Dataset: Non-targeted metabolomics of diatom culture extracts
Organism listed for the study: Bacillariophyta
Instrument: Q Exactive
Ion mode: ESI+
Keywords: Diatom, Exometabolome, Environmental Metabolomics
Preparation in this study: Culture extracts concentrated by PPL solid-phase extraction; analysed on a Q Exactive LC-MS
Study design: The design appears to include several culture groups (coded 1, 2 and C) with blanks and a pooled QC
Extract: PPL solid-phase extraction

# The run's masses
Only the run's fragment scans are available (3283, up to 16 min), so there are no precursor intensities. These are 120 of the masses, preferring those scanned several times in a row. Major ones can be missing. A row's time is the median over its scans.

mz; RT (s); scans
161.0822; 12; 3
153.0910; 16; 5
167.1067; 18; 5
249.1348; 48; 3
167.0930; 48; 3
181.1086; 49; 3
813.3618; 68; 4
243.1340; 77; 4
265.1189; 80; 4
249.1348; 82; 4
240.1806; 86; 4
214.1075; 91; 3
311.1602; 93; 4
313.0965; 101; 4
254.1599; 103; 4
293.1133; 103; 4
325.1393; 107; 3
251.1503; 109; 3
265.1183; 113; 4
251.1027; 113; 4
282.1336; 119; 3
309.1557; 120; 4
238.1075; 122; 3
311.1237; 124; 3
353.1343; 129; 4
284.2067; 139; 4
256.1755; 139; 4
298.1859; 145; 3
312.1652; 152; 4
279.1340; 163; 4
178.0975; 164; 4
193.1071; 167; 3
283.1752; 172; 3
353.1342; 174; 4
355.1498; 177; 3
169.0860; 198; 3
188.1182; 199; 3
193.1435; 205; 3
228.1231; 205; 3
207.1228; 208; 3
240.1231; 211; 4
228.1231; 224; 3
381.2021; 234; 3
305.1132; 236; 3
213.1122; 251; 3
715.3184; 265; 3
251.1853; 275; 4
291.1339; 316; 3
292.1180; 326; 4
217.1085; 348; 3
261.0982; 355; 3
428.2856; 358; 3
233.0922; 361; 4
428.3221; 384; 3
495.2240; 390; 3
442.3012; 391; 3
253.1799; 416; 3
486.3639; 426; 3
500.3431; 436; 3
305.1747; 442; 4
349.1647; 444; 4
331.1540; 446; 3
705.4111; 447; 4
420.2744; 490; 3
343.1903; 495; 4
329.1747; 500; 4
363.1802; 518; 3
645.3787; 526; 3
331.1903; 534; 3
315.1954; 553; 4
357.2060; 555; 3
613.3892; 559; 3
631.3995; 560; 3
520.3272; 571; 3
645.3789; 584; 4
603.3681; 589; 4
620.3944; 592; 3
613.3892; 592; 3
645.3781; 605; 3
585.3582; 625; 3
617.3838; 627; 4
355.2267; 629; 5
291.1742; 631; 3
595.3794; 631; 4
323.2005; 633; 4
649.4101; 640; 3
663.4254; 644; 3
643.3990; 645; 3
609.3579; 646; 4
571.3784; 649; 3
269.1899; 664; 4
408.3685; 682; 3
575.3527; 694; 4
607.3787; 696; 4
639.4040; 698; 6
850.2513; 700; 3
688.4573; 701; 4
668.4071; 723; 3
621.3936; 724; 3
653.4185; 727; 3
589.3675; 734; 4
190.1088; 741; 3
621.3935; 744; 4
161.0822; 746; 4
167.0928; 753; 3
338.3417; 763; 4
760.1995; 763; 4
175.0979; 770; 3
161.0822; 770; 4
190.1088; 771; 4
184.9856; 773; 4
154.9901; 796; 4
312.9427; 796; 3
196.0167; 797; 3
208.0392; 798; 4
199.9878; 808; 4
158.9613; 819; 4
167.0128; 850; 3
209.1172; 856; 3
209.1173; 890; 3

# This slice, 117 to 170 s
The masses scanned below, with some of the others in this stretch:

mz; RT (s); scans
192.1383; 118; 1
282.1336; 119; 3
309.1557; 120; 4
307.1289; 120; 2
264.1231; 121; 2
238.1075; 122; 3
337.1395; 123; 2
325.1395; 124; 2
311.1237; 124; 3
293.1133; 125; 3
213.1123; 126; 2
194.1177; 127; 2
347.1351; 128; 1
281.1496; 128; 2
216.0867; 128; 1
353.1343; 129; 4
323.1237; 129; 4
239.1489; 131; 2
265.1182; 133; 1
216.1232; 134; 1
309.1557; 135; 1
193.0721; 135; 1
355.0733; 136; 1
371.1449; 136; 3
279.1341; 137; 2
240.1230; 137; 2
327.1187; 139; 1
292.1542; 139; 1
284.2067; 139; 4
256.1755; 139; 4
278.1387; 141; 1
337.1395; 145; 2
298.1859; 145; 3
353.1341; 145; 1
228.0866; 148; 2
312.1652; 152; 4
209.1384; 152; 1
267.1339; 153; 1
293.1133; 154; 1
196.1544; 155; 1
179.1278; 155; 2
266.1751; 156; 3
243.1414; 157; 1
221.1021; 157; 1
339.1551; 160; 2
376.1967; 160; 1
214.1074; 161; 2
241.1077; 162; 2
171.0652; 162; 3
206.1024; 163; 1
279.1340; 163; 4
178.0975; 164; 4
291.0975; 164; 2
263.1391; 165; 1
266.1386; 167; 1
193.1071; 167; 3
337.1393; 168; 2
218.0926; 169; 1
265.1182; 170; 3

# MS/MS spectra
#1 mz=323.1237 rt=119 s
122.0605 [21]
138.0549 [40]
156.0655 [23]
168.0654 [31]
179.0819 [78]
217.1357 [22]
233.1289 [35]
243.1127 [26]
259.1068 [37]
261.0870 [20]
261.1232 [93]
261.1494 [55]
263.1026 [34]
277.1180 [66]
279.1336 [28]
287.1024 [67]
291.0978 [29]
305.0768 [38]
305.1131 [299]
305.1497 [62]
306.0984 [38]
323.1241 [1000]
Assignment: The ion is C15H19N2O6+. Estimated probability 0.99.
Peaks: 323.1241: C15H19N2O6+ (precursor); 306.0984: C15H16NO6+ (NH3 lost); 305.1131: C15H17N2O5+ (H2O lost); 291.0978: C14H15N2O5+ (CH4O lost); 287.1024: C15H15N2O4+ (2 H2O lost); 279.1336: C14H19N2O4+ (CO2 lost); 277.1180: C14H17N2O4+ (CH2O2 lost); 263.1026: C13H15N2O4+ (C2H4O2 lost); 261.1232: C14H17N2O3+ (CH2O3 lost); 261.0870: C13H13N2O4+ (C2H6O2 lost); 243.1127: C14H15N2O2+ (CH4O4 lost); 233.1289: C13H17N2O2+ (C2H2O4 lost); 179.0819: C9H11N2O2+ (C6H8O4 lost); 168.0654: C8H10NO3+ (C7H9NO3 lost); 156.0655: C7H10NO3+ (C8H9NO3 lost); 138.0549: C7H8NO2+ (C8H11NO4 lost); 122.0605: C7H8NO+

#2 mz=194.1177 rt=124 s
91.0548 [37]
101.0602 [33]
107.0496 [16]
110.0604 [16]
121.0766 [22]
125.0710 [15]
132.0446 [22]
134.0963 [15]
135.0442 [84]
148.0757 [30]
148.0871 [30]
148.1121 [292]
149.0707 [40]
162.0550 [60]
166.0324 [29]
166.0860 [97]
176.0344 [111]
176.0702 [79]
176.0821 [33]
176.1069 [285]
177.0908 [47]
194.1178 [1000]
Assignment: Ion C11H16NO2+, likely [M+H]+ of C11H15NO2; structure open. Estimated probability 0.93.
Peaks: 194.1178: C11H16NO2+ (precursor); 177.0908: C11H13O2+ (NH3 lost); 176.1069: C11H14NO+ (H2O lost); 166.0860: C9H12NO2+ (C2H4 lost); 148.1121: C10H14N+ (CH2O2 lost); 148.0757: C9H10NO+ (C2H6O lost); 135.0442: C8H7O2+ (C3H9N lost); 134.0963: C9H12N+ (C2H4O2 lost); 132.0446: C8H6NO+; 110.0604: C6H8NO+ (C5H8O lost); 107.0496: C7H7O+ (C4H9NO lost); 101.0602: C5H9O2+ (C6H7N lost); 91.0548: C7H7+ (C4H9NO2 lost)

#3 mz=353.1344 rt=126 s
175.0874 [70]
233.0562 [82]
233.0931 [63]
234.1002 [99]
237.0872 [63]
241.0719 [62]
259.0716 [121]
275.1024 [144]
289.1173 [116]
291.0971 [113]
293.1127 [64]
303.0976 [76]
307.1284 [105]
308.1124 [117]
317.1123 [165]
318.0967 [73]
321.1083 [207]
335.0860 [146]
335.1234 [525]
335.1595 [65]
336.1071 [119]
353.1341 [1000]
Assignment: The ion is C16H21N2O7+. Estimated probability 0.93.
Peaks: 353.1341: C16H21N2O7+ (precursor); 336.1071: C16H18NO7+ (NH3 lost); 335.1234: C16H19N2O6+ (H2O lost); 321.1083: C15H17N2O6+ (CH4O lost); 318.0967: C16H16NO6+ (H2O + NH3 lost); 308.1124: C15H18NO6+ (CH3NO lost); 307.1284: C15H19N2O5+ (CH2O2 lost); 303.0976: C15H15N2O5+; 293.1127: C14H17N2O5+ (C2H4O2 lost); 291.0971: C14H15N2O5+ (C2H6O2 lost); 275.1024: C14H15N2O4+ (C2H6O3 lost); 259.0716: C13H11N2O4+; 237.0872: C11H13N2O4+ (C5H8O3 lost); 234.1002: C12H14N2O3+•; 233.0931: C12H13N2O3+ (C4H8O4 lost); 233.0562: C11H9N2O4+ (C5H12O3 lost); 175.0874: C10H11N2O+ (C6H10O6 lost)

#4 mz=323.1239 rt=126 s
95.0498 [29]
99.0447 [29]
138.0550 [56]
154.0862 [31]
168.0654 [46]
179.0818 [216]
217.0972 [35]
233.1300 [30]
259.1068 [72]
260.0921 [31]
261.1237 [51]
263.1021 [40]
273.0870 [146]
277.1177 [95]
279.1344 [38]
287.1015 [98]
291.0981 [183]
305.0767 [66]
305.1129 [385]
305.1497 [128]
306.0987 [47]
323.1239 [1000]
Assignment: The ion is C15H19N2O6+. Estimated probability 0.99.
Peaks: 323.1239: C15H19N2O6+ (precursor); 305.1129: C15H17N2O5+ (H2O lost); 291.0981: C14H15N2O5+ (CH4O lost); 279.1344: C14H19N2O4+ (CO2 lost); 277.1177: C14H17N2O4+ (CH2O2 lost); 273.0870: C14H13N2O4+; 263.1021: C13H15N2O4+ (C2H4O2 lost); 261.1237: C14H17N2O3+ (CH2O3 lost); 260.0921: C14H14NO4+ (CH5NO2 lost); 217.0972: C12H13N2O2+ (C3H6O4 lost); 179.0818: C9H11N2O2+ (C6H8O4 lost); 168.0654: C8H10NO3+ (C7H9NO3 lost); 154.0862: C8H12NO2+ (C7H7NO4 lost); 138.0550: C7H8NO2+ (C8H11NO4 lost); 99.0447: C5H7O2+; 95.0498: C6H7O+

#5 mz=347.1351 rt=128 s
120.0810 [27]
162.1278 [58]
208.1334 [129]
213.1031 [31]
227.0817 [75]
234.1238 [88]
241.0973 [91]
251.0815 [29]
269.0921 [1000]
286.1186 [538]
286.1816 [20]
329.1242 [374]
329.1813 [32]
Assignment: Ion C16H19N4O5+, likely [M+H]+ of C16H18N4O5; structure open. Estimated probability 0.74.
Peaks: 329.1242: C16H17N4O4+ (H2O lost); 286.1186: C15H16N3O3+ (CH3NO2 lost); 269.0921: C15H13N2O3+ (CH6N2O2 lost); 241.0973: C14H13N2O2+ (C2H6N2O3 lost); 234.1238: C12H16N3O2+ (C4H3NO3 lost); 227.0817: C13H11N2O2+ (C3H8N2O3 lost); 162.1278: C11H16N+ (C5H3N3O5 lost)

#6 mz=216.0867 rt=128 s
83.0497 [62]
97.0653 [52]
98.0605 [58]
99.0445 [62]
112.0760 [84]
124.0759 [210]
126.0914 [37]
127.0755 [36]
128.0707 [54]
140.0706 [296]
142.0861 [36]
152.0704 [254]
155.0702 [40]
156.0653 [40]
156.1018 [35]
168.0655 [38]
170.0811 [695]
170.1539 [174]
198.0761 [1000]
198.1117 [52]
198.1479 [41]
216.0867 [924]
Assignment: [M+H]+ of C9H13NO5; best candidate, uncertain: Succinyl-L-proline, O=C(O)CCC(=O)N1CCCC1C(=O)O. Estimated probability 0.53.
Chance of each structure for C9H13NO5 [M+H]+: 0.53 Succinyl-L-proline, O=C(O)CCC(=O)N1CCCC1C(=O)O; 0.47 something else
Peaks: 216.0867: C9H14NO5+ (precursor); 198.0761: C9H12NO4+ (H2O lost); 170.0811: C8H12NO3+ (CH2O2 lost); 152.0704: C8H10NO2+ (CH2O2 + H2O lost); 140.0706: C7H10NO2+ (C2H4O3 lost); 128.0707: C6H10NO2+ (C3H4O3 lost); 124.0759: C7H10NO+ (C2H4O4 lost); 112.0760: C6H10NO+ (C3H4O4 lost); 99.0445: C5H7O2+ (C4H7NO3 lost); 98.0605: C5H8NO+ (C4H6O4 lost); 97.0653: C6H9O+ (C3H5NO4 lost); 83.0497: C5H7O+ (C4H7NO4 lost)

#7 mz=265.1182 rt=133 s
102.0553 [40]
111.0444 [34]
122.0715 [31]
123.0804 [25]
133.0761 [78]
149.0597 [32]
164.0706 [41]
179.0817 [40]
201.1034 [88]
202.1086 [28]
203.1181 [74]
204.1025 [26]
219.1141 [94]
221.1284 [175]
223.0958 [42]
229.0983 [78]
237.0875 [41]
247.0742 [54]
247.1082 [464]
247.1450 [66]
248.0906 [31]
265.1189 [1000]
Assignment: The ion is C13H17N2O4+. Estimated probability 1.00.
Peaks: 265.1189: C13H17N2O4+ (precursor); 247.1082: C13H15N2O3+ (H2O lost); 237.0875: C11H13N2O4+ (C2H4 lost); 229.0983: C13H13N2O2+ (2 H2O lost); 223.0958: C12H15O4+ (CH2N2 lost); 221.1284: C12H17N2O2+ (CO2 lost); 204.1025: C12H14NO2+ (CH3NO2 lost); 203.1181: C12H15N2O+ (CH2O3 lost); 201.1034: C12H13N2O+ (CH2O2 + H2O lost); 179.0817: C9H11N2O2+ (C4H6O2 lost); 164.0706: C9H10NO2+ (C4H7NO2 lost); 149.0597: C9H9O2+ (C4H8N2O2 lost); 133.0761: C8H9N2+ (C5H8O4 lost); 111.0444: C6H7O2+ (C7H10N2O2 lost); 102.0553: C4H8NO2+ (C9H9NO2 lost)

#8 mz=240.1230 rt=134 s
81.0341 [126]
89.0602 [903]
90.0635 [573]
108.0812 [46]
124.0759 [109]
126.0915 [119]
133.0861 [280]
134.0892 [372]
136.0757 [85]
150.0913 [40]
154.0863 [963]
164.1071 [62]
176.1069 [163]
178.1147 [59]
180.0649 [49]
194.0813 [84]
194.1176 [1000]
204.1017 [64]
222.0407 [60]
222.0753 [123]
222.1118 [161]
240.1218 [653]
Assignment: Ion C12H18NO4+, likely [M+H]+ of C12H17NO4; structure open. Estimated probability 0.85.
Peaks: 240.1218: C12H18NO4+ (precursor); 222.1118: C12H16NO3+ (H2O lost); 204.1017: C12H14NO2+ (2 H2O lost); 194.1176: C11H16NO2+ (CH2O2 lost); 194.0813: C10H12NO3+ (C2H6O lost); 180.0649: C9H10NO3+ (C3H8O lost); 176.1069: C11H14NO+ (CH2O2 + H2O lost); 164.1071: C10H14NO+ (C2H4O3 lost); 154.0863: C8H12NO2+ (C4H6O2 lost); 150.0913: C9H12NO+ (C3H6O3 lost); 136.0757: C8H10NO+ (C4H8O3 lost); 126.0915: C7H12NO+ (C5H6O3 lost); 124.0759: C7H10NO+ (C5H8O3 lost); 108.0812: C7H10N+ (C5H8O4 lost); 89.0602: C4H9O2+ (C8H9NO2 lost); 81.0341: C5H5O+ (C7H13NO3 lost)

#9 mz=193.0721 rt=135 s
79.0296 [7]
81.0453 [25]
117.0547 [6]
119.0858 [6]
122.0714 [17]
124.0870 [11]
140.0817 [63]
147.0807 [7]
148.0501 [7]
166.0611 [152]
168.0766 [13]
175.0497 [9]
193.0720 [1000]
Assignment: The ion is C8H9N4O2+. Estimated probability 0.96.
Chance of each structure for C8H8N4O2 [M+H]+: 0.23 6,7-dimethyl-1H-pteridine-2,4-dione, Cc1nc2[nH]c(=O)[nH]c(=O)c2nc1C; 0.16 7,8-dimethylpteridine-2,4-dione, Cc1cnc2c(=O)[nH]c(=O)nc-2n1C; 0.03 1,6-dimethylpteridine-2,4-dione, Cc1cnc2c(n1)c(=O)[nH]c(=O)n2C; 0.03 Cc1cn(C)c2nc(=O)[nH]c(=O)c-2n1 (in silico); 0.55 something else
Peaks: 193.0720: C8H9N4O2+ (precursor); 166.0611: C7H8N3O2+ (HCN lost); 148.0501: C7H6N3O+ (CH3NO lost); 122.0714: C6H8N3+ (C2HNO2 lost); 81.0453: C4H5N2+ (C4H4N2O2 lost); 79.0296: C4H3N2+ (C4H6N2O2 lost)

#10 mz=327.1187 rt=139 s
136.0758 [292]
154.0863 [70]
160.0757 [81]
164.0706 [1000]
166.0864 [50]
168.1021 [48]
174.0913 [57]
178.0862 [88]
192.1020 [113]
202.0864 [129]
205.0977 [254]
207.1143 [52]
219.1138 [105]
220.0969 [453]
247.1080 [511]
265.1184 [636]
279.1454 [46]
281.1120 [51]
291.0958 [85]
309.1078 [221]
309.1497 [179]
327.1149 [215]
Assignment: The ion is C14H19N2O7+. Estimated probability 0.98. Class: Carboxylic acids and derivatives.
Peaks: 309.1078: C14H17N2O6+ (H2O lost); 265.1184: C13H17N2O4+ (CH2O3 lost); 247.1080: C13H15N2O3+ (CH4O4 lost); 220.0969: C12H14NO3+ (C2H5NO4 lost); 219.1138: C12H15N2O2+ (C2H4O5 lost); 205.0977: C11H13N2O2+ (C3H6O5 lost); 202.0864: C12H12NO2+ (C2H7NO5 lost); 192.1020: C11H14NO2+ (C3H5NO5 lost); 178.0862: C10H12NO2+ (C4H7NO5 lost); 174.0913: C11H12NO+ (C3H7NO6 lost); 168.1021: C9H14NO2+ (C5H5NO5 lost); 166.0864: C9H12NO2+ (C5H7NO5 lost); 164.0706: C9H10NO2+ (C5H9NO5 lost); 160.0757: C10H10NO+ (C4H9NO6 lost); 154.0863: C8H12NO2+ (C6H7NO5 lost); 136.0758: C8H10NO+ (C6H9NO6 lost)

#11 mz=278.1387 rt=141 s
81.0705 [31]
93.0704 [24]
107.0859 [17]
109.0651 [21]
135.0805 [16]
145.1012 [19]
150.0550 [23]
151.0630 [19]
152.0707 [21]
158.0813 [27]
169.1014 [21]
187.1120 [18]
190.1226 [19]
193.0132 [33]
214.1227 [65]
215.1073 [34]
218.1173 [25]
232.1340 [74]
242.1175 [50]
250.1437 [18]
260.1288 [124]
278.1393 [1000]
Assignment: Ion C15H20NO4+, likely [M+H]+ of C15H19NO4; structure open. Estimated probability 0.83.
Chance of each structure for C15H19NO4 [M+H]+: 0.20 Pinthunamide, CC(=CC(=O)CC12C(=O)OC3(C)CCC1CC32)C(N)=O; 0.08 Hirsutuminoid C, CC1(C(=O)O)CC2CC3C(=O)C(N)=C(C=O)C3(C)C2C1; 0.72 something else
Peaks: 278.1393: C15H20NO4+ (precursor); 260.1288: C15H18NO3+ (H2O lost); 250.1437: C14H20NO3+ (CO lost); 242.1175: C15H16NO2+ (2 H2O lost); 232.1340: C14H18NO2+ (CH2O2 lost); 218.1173: C13H16NO2+ (C2H4O2 lost); 215.1073: C14H15O2+ (CH5NO2 lost); 214.1227: C14H16NO+ (CH2O2 + H2O lost); 190.1226: C12H16NO+ (C3H4O3 lost); 187.1120: C13H15O+ (C2H5NO3 lost); 169.1014: C13H13+ (C2H7NO4 lost); 158.0813: C7H12NO3+ (C8H8O lost); 152.0707: C8H10NO2+ (C7H10O2 lost); 151.0630: C8H9NO2+•; 150.0550: C8H8NO2+ (C7H12O2 lost); 109.0651: C7H9O+ (C8H11NO3 lost); 107.0859: C8H11+ (C7H9NO4 lost); 93.0704: C7H9+ (C8H11NO4 lost); 81.0705: C6H9+ (C9H11NO4 lost)

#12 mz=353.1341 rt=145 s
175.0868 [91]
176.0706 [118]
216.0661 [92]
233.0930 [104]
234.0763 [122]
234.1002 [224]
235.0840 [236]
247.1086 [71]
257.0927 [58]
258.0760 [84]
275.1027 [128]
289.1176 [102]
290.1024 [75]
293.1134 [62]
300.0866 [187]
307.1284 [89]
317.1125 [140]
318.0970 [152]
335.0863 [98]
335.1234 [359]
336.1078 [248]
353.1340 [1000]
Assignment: The ion is C16H21N2O7+. Estimated probability 1.00.
Peaks: 353.1340: C16H21N2O7+ (precursor); 336.1078: C16H18NO7+ (NH3 lost); 335.1234: C16H19N2O6+ (H2O lost); 318.0970: C16H16NO6+ (H2O + NH3 lost); 317.1125: C16H17N2O5+ (2 H2O lost); 307.1284: C15H19N2O5+ (CH2O2 lost); 300.0866: C16H14NO5+ (2 H2O + NH3 lost); 293.1134: C14H17N2O5+ (C2H4O2 lost); 290.1024: C15H16NO5+ (CH5NO2 lost); 289.1176: C15H17N2O4+ (CH2O2 + H2O lost); 275.1027: C14H15N2O4+ (C2H6O3 lost); 258.0760: C14H12NO4+; 257.0927: C14H13N2O3+; 247.1086: C13H15N2O3+ (C3H6O4 lost); 235.0840: C12H13NO4+•; 234.1002: C12H14N2O3+•; 234.0763: C12H12NO4+ (C4H9NO3 lost); 233.0930: C12H13N2O3+ (C4H8O4 lost); 216.0661: C12H10NO3+ (C4H11NO4 lost); 176.0706: C10H10NO2+ (C6H11NO5 lost); 175.0868: C10H11N2O+ (C6H10O6 lost)

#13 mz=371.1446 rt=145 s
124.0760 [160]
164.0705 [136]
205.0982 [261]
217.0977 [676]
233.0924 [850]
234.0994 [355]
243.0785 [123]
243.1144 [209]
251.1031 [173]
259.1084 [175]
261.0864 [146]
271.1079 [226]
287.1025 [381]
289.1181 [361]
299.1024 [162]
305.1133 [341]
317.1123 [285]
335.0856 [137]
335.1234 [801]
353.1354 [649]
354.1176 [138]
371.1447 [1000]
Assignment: Ion formula probably C16H23N2O8+. Estimated probability 0.82.
Peaks: 371.1447: C16H23N2O8+ (precursor); 354.1176: C16H20NO8+ (NH3 lost); 353.1354: C16H21N2O7+ (H2O lost); 335.1234: C16H19N2O6+ (2 H2O lost); 305.1133: C15H17N2O5+; 299.1024: C16H15N2O4+; 289.1181: C15H17N2O4+; 287.1025: C15H15N2O4+; 271.1079: C15H15N2O3+; 261.0864: C13H13N2O4+; 259.1084: C14H15N2O3+; 251.1031: C12H15N2O4+ (C4H8O4 lost); 234.0994: C12H14N2O3+•; 233.0924: C12H13N2O3+ (C4H10O5 lost); 217.0977: C12H13N2O2+ (C4H10O6 lost); 205.0982: C11H13N2O2+ (C5H10O6 lost); 164.0705: C9H10NO2+; 124.0760: C7H10NO+

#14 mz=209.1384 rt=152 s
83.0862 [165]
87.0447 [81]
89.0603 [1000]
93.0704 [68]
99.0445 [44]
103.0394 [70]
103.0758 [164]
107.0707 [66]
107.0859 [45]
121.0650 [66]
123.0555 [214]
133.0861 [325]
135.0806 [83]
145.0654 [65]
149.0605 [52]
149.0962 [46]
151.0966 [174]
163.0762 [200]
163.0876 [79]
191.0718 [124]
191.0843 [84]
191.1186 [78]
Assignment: Ion C9H21O5+, likely [M+H]+ of C9H20O5; structure open. Estimated probability 0.95.
Peaks: 151.0966: C6H15O4+ (C3H6O lost); 121.0650: C8H9O+; 107.0859: C8H11+; 107.0707: C4H11O3+ (C5H10O2 lost); 103.0758: C5H11O2+ (C4H10O3 lost); 103.0394: C4H7O3+; 99.0445: C5H7O2+; 93.0704: C7H9+; 89.0603: C4H9O2+ (C5H12O3 lost); 87.0447: C4H7O2+; 83.0862: C6H11+

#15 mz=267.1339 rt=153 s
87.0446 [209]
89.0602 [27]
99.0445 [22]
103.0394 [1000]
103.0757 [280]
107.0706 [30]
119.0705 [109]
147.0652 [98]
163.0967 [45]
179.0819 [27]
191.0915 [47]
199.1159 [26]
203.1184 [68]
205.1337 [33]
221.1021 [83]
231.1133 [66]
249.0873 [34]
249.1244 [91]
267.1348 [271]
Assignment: The ion is C13H19N2O4+. Estimated probability 0.91.
Peaks: 267.1348: C13H19N2O4+ (precursor); 249.1244: C13H17N2O3+ (H2O lost); 231.1133: C13H15N2O2+ (2 H2O lost); 203.1184: C12H15N2O+ (CH2O2 + H2O lost); 163.0967: C7H15O4+ (C6H4N2 lost); 147.0652: C6H11O4+ (C7H8N2 lost); 119.0705: C5H11O3+ (C8H8N2O lost); 103.0757: C5H11O2+ (C8H8N2O2 lost); 103.0394: C4H7O3+ (C9H12N2O lost); 87.0446: C4H7O2+ (C9H12N2O2 lost)

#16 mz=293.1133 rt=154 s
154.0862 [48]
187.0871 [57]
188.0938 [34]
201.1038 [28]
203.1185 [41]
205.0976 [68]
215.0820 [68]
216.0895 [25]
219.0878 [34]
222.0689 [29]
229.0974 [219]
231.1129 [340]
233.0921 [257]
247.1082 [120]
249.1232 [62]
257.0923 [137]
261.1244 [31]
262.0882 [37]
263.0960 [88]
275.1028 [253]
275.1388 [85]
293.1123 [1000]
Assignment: Ion C14H17N2O5+, likely [M+H]+ of C14H16N2O5; structure open. Estimated probability 0.86.
Peaks: 293.1123: C14H17N2O5+ (precursor); 275.1028: C14H15N2O4+ (H2O lost); 257.0923: C14H13N2O3+ (2 H2O lost); 249.1232: C13H17N2O3+ (CO2 lost); 247.1082: C13H15N2O3+ (CH2O2 lost); 233.0921: C12H13N2O3+ (C2H4O2 lost); 231.1129: C13H15N2O2+ (CH2O3 lost); 229.0974: C13H13N2O2+ (CH2O2 + H2O lost); 215.0820: C12H11N2O2+ (C2H6O3 lost); 205.0976: C11H13N2O2+ (C3H4O3 lost); 203.1185: C12H15N2O+ (C2H2O4 lost); 187.0871: C11H11N2O+ (C3H6O4 lost); 154.0862: C8H12NO2+ (C6H5NO3 lost)

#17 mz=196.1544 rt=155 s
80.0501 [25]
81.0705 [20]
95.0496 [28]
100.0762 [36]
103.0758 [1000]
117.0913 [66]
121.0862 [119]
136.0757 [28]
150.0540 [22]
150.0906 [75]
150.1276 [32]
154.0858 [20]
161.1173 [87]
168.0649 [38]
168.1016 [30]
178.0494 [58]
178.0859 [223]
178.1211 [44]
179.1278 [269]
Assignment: Ion C8H22NO4+, likely [M+NH4]+ of C8H18O4; structure open. Estimated probability 0.97. Class: Organooxygen compounds.
Chance of each structure for C8H18O4 [M+NH4]+: 0.08 2-(2-(2-ethoxyethoxy)ethoxy)ethanol, COCCOCCOCCOC; 0.03 3-[3-(2-hydroxyethoxy)propoxy]propan-1-ol, OCCCOCCCOCCO; 0.03 1-[1-(2-hydroxyethoxy)propan-2-yloxy]propan-2-ol, CC(O)COC(C)COCCO (in silico); 0.86 something else
Peaks: 179.1278: C8H19O4+ (NH3 lost); 161.1173: C8H17O3+ (H2O + NH3 lost); 117.0913: C6H13O2+; 103.0758: C5H11O2+

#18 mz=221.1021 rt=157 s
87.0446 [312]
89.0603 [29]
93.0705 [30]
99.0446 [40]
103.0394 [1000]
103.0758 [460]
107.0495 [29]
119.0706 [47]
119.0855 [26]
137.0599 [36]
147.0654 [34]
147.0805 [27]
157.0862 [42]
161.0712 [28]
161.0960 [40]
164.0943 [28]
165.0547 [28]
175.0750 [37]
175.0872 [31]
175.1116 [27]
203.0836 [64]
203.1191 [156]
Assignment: The ion is C9H17O6+. Estimated probability 1.00.
Peaks: 157.0862: C8H13O3+ (CH2O2 + H2O lost); 119.0706: C5H11O3+ (C4H6O3 lost); 103.0758: C5H11O2+ (C4H6O4 lost); 103.0394: C4H7O3+ (C5H10O3 lost); 99.0446: C5H7O2+ (C4H10O4 lost); 87.0446: C4H7O2+ (C5H10O4 lost)

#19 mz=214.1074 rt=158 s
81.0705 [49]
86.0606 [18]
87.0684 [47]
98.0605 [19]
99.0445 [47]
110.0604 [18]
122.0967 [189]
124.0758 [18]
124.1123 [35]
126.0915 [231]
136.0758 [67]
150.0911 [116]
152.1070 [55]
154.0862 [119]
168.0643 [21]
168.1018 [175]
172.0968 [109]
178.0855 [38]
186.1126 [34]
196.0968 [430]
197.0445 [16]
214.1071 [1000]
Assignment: Ion C10H16NO4+, likely [M+H]+ of C10H15NO4; structure open. Estimated probability 0.86.
Peaks: 214.1071: C10H16NO4+ (precursor); 196.0968: C10H14NO3+ (H2O lost); 186.1126: C9H16NO3+ (CO lost); 178.0855: C10H12NO2+ (2 H2O lost); 172.0968: C8H14NO3+ (C2H2O lost); 168.1018: C9H14NO2+ (CH2O2 lost); 154.0862: C8H12NO2+ (C2H4O2 lost); 152.1070: C9H14NO+ (CH2O3 lost); 150.0911: C9H12NO+ (CH2O2 + H2O lost); 136.0758: C8H10NO+ (C2H6O3 lost); 126.0915: C7H12NO+ (C3H4O3 lost); 124.1123: C8H14N+ (C2H2O4 lost); 124.0758: C7H10NO+ (C3H6O3 lost); 122.0967: C8H12N+ (C2H4O4 lost); 110.0604: C6H8NO+ (C4H8O3 lost); 99.0445: C5H7O2+ (C5H9NO2 lost); 98.0605: C5H8NO+ (C5H8O3 lost); 86.0606: C4H8NO+ (C6H8O3 lost); 81.0705: C6H9+ (C4H7NO4 lost)

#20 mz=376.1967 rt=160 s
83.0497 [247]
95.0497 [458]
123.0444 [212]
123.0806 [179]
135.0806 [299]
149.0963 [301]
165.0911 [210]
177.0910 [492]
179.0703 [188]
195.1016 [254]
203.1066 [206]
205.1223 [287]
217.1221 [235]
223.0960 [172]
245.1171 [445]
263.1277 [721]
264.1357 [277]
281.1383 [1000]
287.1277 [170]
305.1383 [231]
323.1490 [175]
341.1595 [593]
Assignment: Ion C17H30NO8+, likely [M+NH4]+ of C17H26O8; structure open. Estimated probability 0.96.
Peaks: 341.1595: C17H25O7+ (H2O + NH3 lost); 323.1490: C17H23O6+ (2 H2O + NH3 lost); 305.1383: C17H21O5+; 287.1277: C17H19O4+; 281.1383: C15H21O5+; 264.1357: C15H20O4+•; 263.1277: C15H19O4+; 245.1171: C15H17O3+; 217.1221: C14H17O2+; 205.1223: C13H17O2+; 203.1066: C13H15O2+; 195.1016: C11H15O3+ (C6H15NO5 lost); 179.0703: C10H11O3+; 177.0910: C11H13O2+; 165.0911: C10H13O2+; 123.0444: C7H7O2+; 95.0497: C6H7O+; 83.0497: C5H7O+

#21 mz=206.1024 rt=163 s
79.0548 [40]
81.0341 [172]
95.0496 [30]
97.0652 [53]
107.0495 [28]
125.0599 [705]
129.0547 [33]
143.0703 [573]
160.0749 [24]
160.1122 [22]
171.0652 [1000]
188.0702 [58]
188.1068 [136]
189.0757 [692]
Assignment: Ion C8H16NO5+, likely [M+NH4]+ of C8H12O5; structure open. Estimated probability 0.93.
Peaks: 189.0757: C8H13O5+ (NH3 lost); 171.0652: C8H11O4+ (H2O + NH3 lost); 143.0703: C7H11O3+ (CH5NO2 lost); 125.0599: C7H9O2+; 97.0652: C6H9O+ (C2H7NO4 lost); 81.0341: C5H5O+

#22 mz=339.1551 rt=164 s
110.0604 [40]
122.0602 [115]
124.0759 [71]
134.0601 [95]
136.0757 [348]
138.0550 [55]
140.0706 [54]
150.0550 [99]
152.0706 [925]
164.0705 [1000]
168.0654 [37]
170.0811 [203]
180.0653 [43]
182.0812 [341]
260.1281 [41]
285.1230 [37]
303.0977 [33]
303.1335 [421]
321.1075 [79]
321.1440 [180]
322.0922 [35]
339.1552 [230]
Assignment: The ion is C16H23N2O6+. Estimated probability 0.93.
Peaks: 339.1552: C16H23N2O6+ (precursor); 321.1440: C16H21N2O5+ (H2O lost); 303.1335: C16H19N2O4+ (2 H2O lost); 260.1281: C15H18NO3+ (CH5NO3 lost); 182.0812: C9H12NO3+ (C7H11NO3 lost); 180.0653: C9H10NO3+ (C7H13NO3 lost); 170.0811: C8H12NO3+ (C8H11NO3 lost); 164.0705: C9H10NO2+ (C7H13NO4 lost); 152.0706: C8H10NO2+ (C8H13NO4 lost); 150.0550: C8H8NO2+ (C8H15NO4 lost); 140.0706: C7H10NO2+ (C9H13NO4 lost); 138.0550: C7H8NO2+; 136.0757: C8H10NO+; 134.0601: C8H8NO+; 124.0759: C7H10NO+; 122.0602: C7H8NO+; 110.0604: C6H8NO+

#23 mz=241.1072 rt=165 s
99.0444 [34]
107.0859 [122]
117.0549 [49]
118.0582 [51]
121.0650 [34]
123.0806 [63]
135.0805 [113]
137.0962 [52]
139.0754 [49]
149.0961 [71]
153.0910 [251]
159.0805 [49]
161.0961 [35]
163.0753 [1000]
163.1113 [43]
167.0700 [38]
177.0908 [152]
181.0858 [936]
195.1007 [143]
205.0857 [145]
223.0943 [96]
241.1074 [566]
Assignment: Ion C12H17O5+, likely [M+H]+ of C12H16O5; structure open. Estimated probability 0.88.
Peaks: 241.1074: C12H17O5+ (precursor); 205.0857: C12H13O3+ (2 H2O lost); 181.0858: C10H13O3+ (C2H4O2 lost); 177.0908: C11H13O2+ (CH2O2 + H2O lost); 163.1113: C11H15O+ (CH2O4 lost); 163.0753: C10H11O2+ (C2H6O3 lost); 159.0805: C11H11O+; 153.0910: C9H13O2+ (C3H4O3 lost); 139.0754: C8H11O2+ (C4H6O3 lost); 137.0962: C9H13O+ (C3H4O4 lost); 117.0549: C5H9O3+ (C7H8O2 lost); 107.0859: C8H11+ (C4H6O5 lost)

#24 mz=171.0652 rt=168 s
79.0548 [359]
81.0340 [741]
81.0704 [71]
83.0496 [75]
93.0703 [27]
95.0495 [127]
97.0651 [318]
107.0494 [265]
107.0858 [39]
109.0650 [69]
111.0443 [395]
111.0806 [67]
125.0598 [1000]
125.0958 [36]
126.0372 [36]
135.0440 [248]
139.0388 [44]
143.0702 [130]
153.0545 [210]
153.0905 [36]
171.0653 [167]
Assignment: Elutes with scan 21, and together they fit one molecule, C8H12O5, as [M+NH4]+ there and [M+H-H2O]+ here. That would make the ion C8H11O4+.
Peaks: 171.0653: C8H11O4+ (precursor); 153.0545: C8H9O3+ (H2O lost); 143.0702: C7H11O3+ (CO lost); 139.0388: C7H7O3+ (CH4O lost); 135.0440: C8H7O2+ (2 H2O lost); 125.0598: C7H9O2+ (CH2O2 lost); 111.0443: C6H7O2+ (C2H4O2 lost); 109.0650: C7H9O+ (CH2O3 lost); 107.0494: C7H7O+ (CH2O2 + H2O lost); 97.0651: C6H9O+ (C2H2O3 lost); 95.0495: C6H7O+ (C2H4O3 lost); 83.0496: C5H7O+ (C3H4O3 lost); 81.0704: C6H9+ (C2H2O4 lost); 81.0340: C5H5O+ (C3H6O3 lost); 79.0548: C6H7+ (C2H4O4 lost)

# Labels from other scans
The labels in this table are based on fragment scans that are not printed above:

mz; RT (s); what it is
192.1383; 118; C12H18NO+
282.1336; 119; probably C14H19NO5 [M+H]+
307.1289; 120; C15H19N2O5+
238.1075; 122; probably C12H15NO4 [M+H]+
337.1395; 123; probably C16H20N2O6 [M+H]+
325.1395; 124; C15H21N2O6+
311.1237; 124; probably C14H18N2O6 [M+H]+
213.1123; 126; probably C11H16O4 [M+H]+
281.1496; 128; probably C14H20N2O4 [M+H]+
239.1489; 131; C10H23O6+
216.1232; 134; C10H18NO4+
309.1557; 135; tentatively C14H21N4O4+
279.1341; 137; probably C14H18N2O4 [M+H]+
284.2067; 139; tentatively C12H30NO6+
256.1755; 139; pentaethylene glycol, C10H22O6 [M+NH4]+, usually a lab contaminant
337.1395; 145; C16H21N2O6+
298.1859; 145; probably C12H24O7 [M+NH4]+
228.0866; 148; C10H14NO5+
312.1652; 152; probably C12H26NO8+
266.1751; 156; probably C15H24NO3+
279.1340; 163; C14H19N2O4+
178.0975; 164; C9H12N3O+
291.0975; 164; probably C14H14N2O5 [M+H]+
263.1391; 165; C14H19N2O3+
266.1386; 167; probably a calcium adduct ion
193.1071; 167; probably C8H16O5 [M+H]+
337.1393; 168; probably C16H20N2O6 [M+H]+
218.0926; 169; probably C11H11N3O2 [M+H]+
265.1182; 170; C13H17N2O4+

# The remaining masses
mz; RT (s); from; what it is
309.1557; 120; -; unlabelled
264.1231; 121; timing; probably [M+H-H2O]+ of the molecule that gives 282.1336 (C14H19NO5)
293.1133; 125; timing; probably [M+H-H2O]+ of the molecule that gives 311.1237 (C14H18N2O6)
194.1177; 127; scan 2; probably C11H15NO2 [M+H]+
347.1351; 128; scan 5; probably C16H18N4O5 [M+H]+
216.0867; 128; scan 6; tentatively Succinyl-L-proline, C9H13NO5 [M+H]+
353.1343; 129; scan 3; C16H21N2O7+
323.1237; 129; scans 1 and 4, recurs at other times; C15H19N2O6+ (perhaps background, or a peak's tail)
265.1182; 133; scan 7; C13H17N2O4+
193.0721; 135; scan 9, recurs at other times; C8H9N4O2+ (perhaps background, or a peak's tail)
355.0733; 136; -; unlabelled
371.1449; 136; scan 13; tentatively C16H23N2O8+
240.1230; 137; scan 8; probably C12H17NO4 [M+H]+
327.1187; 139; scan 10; C14H19N2O7+
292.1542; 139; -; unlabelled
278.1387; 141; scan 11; probably C15H19NO4 [M+H]+
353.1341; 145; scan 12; C16H21N2O7+
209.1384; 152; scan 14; probably C9H20O5 [M+H]+
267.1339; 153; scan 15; C13H19N2O4+
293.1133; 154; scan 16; probably C14H16N2O5 [M+H]+
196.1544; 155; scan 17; probably C8H18O4 [M+NH4]+
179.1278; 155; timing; probably [M+H]+ of the molecule that gives 196.1544 (C8H18O4)
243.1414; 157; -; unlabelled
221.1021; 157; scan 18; C9H17O6+
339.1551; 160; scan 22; C16H23N2O6+
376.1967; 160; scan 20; probably C17H26O8 [M+NH4]+
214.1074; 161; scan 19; probably C10H15NO4 [M+H]+
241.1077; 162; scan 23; probably C12H16O5 [M+H]+
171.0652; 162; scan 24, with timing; probably [M+H-H2O]+ of the molecule that gives 206.1024 (C8H12O5)
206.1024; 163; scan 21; probably C8H12O5 [M+NH4]+

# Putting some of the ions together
- At 119 s, 2 masses probably come from one molecule, C14H19NO5: 282.1336 [M+H]+ and 264.1231 [M+H-H2O]+.
- At 124 s, 2 masses probably come from one molecule, C14H18N2O6: 311.1237 [M+H]+ and 293.1133 [M+H-H2O]+.
- At 155 s, 2 masses probably come from one molecule, C8H18O4: 196.1544 [M+NH4]+ and 179.1278 [M+H]+.
- At 163 s, 2 masses probably come from one molecule, C8H12O5: 206.1024 [M+NH4]+ and 171.0652 [M+H-H2O]+.